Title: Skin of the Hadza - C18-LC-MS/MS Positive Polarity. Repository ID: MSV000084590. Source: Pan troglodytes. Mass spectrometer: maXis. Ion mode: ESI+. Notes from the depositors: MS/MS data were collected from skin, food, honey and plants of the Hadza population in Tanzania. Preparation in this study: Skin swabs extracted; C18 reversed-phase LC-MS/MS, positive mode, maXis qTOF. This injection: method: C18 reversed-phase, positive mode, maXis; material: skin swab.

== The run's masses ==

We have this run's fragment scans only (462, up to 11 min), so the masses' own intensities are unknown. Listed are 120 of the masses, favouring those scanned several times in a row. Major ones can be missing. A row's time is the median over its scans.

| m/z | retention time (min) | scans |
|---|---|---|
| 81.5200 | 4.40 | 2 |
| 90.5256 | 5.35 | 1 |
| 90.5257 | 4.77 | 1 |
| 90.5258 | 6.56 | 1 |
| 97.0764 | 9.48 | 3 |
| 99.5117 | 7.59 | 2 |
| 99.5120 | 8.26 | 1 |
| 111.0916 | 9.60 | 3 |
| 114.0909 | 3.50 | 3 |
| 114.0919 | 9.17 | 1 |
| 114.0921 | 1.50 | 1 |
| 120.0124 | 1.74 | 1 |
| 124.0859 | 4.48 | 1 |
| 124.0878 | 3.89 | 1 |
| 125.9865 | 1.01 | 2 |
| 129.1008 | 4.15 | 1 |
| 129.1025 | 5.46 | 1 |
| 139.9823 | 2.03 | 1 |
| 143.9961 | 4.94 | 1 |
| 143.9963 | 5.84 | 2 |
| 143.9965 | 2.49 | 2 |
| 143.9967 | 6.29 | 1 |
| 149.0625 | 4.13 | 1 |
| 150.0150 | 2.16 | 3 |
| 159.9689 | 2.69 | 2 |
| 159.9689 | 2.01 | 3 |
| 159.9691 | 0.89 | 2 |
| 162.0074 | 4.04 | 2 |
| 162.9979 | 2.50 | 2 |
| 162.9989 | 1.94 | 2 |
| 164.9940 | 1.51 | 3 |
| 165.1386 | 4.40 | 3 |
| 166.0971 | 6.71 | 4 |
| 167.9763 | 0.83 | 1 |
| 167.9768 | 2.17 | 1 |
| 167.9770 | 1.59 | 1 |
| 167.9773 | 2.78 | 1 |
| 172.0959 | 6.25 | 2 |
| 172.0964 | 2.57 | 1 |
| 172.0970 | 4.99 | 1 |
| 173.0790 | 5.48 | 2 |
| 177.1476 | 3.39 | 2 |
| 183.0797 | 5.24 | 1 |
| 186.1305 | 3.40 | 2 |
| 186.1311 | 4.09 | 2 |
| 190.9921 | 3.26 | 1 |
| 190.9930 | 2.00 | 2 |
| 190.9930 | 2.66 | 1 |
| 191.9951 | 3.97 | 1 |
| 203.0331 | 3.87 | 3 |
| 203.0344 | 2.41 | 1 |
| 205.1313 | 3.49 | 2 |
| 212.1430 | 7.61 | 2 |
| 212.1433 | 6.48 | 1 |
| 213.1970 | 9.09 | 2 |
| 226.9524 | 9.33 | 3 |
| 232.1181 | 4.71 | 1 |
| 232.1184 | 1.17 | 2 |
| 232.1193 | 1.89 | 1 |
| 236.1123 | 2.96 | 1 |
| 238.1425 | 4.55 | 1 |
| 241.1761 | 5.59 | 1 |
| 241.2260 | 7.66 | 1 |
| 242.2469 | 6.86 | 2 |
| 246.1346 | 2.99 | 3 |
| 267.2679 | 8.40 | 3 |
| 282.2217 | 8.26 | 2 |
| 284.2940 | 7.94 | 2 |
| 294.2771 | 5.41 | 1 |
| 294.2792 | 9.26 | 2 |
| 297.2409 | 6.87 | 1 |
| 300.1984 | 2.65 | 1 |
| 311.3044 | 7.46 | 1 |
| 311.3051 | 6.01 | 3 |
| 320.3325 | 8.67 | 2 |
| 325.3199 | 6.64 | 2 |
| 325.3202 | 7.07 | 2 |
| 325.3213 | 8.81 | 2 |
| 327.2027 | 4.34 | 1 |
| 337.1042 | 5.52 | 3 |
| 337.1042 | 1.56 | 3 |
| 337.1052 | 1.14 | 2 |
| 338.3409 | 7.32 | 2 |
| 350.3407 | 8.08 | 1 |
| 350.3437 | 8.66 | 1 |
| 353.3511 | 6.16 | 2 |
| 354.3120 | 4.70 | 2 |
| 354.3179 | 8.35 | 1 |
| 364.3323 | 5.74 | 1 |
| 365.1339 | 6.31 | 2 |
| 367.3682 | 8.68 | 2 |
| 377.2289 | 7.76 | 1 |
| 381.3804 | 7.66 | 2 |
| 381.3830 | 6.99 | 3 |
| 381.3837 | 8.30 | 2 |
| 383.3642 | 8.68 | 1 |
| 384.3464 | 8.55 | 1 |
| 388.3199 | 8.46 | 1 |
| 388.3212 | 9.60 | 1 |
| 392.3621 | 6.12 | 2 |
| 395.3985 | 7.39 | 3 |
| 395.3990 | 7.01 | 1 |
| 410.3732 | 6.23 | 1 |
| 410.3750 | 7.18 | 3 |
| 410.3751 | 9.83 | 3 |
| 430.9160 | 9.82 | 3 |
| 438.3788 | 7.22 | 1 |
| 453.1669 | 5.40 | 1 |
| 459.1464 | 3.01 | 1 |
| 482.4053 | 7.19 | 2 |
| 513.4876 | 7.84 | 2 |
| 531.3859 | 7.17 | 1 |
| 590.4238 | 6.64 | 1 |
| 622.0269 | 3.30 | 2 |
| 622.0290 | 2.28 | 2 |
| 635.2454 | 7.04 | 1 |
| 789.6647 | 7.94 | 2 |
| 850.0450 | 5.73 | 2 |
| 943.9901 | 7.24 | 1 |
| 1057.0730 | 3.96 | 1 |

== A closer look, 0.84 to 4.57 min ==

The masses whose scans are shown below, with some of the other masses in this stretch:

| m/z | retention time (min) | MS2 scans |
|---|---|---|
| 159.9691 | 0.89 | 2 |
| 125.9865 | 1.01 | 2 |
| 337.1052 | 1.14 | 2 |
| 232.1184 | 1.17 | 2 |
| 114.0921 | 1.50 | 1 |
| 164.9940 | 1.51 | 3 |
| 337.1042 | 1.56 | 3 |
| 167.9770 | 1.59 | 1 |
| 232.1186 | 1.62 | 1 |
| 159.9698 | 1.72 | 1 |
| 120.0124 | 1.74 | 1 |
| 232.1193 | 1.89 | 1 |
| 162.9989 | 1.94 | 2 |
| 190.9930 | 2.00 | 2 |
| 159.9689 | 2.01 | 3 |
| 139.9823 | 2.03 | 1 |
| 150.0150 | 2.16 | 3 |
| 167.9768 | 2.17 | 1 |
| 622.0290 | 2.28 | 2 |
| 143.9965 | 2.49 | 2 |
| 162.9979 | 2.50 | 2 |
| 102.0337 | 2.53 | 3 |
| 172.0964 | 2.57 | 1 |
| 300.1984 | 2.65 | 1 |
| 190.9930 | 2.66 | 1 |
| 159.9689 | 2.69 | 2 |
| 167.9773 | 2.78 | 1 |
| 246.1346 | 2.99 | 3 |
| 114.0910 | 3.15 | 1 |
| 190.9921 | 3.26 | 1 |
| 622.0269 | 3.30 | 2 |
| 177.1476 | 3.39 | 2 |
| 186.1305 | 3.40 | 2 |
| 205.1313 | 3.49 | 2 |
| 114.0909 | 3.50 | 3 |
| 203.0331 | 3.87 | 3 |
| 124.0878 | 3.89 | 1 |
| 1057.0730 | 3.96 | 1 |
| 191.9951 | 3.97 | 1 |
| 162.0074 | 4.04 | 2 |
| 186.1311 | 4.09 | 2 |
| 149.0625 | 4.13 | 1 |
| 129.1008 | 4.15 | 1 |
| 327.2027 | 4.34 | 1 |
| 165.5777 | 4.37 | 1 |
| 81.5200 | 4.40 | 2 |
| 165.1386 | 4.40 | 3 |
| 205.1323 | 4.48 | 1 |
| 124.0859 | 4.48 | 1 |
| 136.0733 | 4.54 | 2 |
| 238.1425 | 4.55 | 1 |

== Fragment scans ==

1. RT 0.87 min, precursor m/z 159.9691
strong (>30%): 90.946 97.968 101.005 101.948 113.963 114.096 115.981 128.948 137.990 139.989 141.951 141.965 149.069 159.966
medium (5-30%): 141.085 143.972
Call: Likely inorganic or metal-containing ion. This scan alone may not settle the call. Estimated probability 0.72.

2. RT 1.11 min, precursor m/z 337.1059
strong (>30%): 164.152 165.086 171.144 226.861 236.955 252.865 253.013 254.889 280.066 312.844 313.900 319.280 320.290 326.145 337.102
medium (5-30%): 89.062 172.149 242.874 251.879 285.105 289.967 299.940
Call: Tentative composition C18H18NaO5+. This ion alone may not settle the call. Some main peaks are unassigned, so the spectrum may be mixed.

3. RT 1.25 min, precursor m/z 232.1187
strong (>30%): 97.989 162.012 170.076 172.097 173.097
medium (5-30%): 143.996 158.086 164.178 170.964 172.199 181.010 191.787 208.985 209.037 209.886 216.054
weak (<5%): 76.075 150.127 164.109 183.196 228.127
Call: Tentative composition C10H18NO5+. Some main peaks are unassigned, so the spectrum may be mixed.

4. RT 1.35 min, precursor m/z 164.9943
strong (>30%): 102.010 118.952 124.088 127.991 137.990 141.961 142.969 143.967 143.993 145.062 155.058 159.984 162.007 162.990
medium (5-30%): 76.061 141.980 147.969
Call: Mass differences fit NH3 to 147.969, C2H6O to 118.952.

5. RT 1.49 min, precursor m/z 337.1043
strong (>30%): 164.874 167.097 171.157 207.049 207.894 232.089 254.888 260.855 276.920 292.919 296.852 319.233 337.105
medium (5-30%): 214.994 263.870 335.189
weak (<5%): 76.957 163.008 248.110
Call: Tentative composition C18H18NaO5+. This ion alone may not settle the call. Some main peaks are unassigned, so the spectrum may be mixed.

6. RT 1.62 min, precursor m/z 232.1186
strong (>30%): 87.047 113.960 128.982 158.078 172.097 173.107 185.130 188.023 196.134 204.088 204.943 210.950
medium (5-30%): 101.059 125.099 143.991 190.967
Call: Tentative composition C10H18NO5+. Some main peaks are unassigned, so the spectrum may be mixed.

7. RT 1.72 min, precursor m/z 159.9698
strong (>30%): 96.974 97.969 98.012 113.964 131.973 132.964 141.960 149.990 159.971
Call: Tentative composition C4H2NO4S+. This scan alone may not settle the call.

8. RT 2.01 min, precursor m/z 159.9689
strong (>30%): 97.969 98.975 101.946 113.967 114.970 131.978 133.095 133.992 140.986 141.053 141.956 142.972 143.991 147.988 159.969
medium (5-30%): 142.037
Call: Tentative composition C4H2NO4S+. The call may need more than this one scan. Some main peaks are unassigned, so the spectrum may be mixed.

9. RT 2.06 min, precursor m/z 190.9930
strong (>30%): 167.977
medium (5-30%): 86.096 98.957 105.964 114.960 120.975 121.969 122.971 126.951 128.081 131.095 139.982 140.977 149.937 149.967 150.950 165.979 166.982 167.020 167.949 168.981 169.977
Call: Unassigned.

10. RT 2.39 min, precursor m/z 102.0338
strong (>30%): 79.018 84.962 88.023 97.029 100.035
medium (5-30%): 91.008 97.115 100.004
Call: Unknown.

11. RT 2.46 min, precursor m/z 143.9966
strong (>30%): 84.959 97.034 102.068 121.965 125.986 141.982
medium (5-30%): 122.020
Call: Likely inorganic or metal-containing ion. This scan alone may not settle the call. Estimated probability 0.63.

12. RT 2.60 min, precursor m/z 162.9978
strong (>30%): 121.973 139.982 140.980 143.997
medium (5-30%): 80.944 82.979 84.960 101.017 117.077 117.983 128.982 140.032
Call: Likely inorganic or metal-containing ion. This scan alone may not settle the call. Estimated probability 0.70.

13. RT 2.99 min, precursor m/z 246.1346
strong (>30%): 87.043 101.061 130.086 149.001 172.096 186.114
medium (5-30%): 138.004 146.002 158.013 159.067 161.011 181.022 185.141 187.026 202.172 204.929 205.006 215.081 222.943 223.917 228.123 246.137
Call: Likely formula C11H19NO5 ([M+H]+, ion C11H20NO5+).

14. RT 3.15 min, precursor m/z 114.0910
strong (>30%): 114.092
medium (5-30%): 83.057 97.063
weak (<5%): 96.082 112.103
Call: Likely formula C6H11NO ([M+H]+, ion C6H12NO+).

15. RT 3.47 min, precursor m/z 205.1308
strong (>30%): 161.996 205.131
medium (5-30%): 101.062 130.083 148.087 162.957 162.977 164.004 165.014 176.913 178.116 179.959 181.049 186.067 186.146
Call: Tentative composition C10H18N2NaO+. This ion alone may not settle the call. Some main peaks are unassigned, so the spectrum may be mixed.

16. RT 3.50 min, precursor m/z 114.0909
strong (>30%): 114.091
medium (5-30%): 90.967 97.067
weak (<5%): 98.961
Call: Composition C6H12NO+; not identified further. This scan alone may not settle the call.

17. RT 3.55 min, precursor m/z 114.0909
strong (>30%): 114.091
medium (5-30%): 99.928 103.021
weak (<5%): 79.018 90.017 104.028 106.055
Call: Tentative composition C6H12NO+. This scan alone may not settle the call.

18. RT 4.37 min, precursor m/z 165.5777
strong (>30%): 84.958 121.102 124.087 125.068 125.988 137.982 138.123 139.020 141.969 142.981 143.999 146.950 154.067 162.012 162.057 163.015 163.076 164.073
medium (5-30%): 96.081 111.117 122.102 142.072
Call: No confident match or formula.

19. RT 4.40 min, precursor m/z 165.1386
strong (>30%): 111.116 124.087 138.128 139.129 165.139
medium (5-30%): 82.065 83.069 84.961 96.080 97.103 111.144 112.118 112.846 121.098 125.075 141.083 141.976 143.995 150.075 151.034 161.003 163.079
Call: Tentative composition C10H17N2+.

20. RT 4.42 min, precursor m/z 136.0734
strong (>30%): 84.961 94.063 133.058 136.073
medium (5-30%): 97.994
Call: Composition C6H11NNaO+; not identified further. This scan alone may not settle the call.

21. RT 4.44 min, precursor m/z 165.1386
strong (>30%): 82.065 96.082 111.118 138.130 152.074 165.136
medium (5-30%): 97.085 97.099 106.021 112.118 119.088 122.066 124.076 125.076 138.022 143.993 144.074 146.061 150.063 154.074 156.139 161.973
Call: Tentative composition C10H17N2+. Some main peaks are unassigned, so the spectrum may be mixed.

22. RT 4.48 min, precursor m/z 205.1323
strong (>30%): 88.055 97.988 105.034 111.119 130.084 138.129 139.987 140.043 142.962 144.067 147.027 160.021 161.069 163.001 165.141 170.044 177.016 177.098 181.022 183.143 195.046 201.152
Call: Tentative composition C10H18N2NaO+. This ion alone may not settle the call. Some main peaks are unassigned, so the spectrum may be mixed.

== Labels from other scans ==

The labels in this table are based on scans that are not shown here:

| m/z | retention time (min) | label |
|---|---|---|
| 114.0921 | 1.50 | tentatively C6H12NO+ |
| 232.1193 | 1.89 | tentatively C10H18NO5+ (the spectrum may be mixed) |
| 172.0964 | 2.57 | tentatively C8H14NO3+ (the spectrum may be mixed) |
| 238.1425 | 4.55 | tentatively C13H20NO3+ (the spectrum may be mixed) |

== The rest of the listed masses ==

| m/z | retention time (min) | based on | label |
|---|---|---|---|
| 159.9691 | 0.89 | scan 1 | probably an inorganic or metal-containing ion |
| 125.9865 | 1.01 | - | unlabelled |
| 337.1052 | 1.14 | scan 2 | tentatively C18H18NaO5+ (the spectrum may be mixed) |
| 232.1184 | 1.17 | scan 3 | tentatively C10H18NO5+ (the spectrum may be mixed) |
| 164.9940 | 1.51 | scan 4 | unlabelled |
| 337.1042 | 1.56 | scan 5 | tentatively C18H18NaO5+ (the spectrum may be mixed) |
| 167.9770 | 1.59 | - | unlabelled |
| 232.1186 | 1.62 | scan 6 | tentatively C10H18NO5+ (the spectrum may be mixed) |
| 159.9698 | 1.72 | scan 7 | tentatively C4H2NO4S+ |
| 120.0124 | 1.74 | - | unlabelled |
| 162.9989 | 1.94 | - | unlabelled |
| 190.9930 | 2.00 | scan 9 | unlabelled |
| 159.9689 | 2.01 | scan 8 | tentatively C4H2NO4S+ (the spectrum may be mixed) |
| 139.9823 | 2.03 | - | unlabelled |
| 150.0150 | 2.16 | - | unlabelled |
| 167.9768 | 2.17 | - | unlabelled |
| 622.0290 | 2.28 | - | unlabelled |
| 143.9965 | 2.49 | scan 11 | probably an inorganic or metal-containing ion |
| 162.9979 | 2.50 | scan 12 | probably an inorganic or metal-containing ion |
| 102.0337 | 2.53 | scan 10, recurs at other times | unlabelled (perhaps background, or a peak's tail) |
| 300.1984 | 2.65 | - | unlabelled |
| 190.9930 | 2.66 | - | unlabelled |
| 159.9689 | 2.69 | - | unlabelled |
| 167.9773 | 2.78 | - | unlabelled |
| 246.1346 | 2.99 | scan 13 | probably C11H19NO5 [M+H]+ |
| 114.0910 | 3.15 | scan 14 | probably C6H11NO [M+H]+ |
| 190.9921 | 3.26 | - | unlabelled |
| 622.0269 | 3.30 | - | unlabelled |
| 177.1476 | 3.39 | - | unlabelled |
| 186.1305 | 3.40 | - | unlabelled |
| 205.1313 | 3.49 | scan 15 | tentatively C10H18N2NaO+ (the spectrum may be mixed) |
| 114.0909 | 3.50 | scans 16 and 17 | probably C6H12NO+ |
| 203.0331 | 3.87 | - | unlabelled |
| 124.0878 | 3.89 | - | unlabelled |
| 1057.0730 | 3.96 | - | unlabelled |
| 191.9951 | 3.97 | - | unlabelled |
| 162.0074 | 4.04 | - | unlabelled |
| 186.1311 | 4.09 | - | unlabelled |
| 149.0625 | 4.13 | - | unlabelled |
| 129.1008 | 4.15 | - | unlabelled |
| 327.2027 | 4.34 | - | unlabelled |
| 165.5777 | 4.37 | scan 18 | unlabelled |
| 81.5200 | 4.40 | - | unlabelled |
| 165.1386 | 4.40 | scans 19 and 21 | tentatively C10H17N2+ |
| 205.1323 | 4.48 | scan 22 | tentatively C10H18N2NaO+ (the spectrum may be mixed) |
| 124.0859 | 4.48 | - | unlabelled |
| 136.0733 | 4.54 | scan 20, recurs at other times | probably C6H11NNaO+ (perhaps background, or a peak's tail) |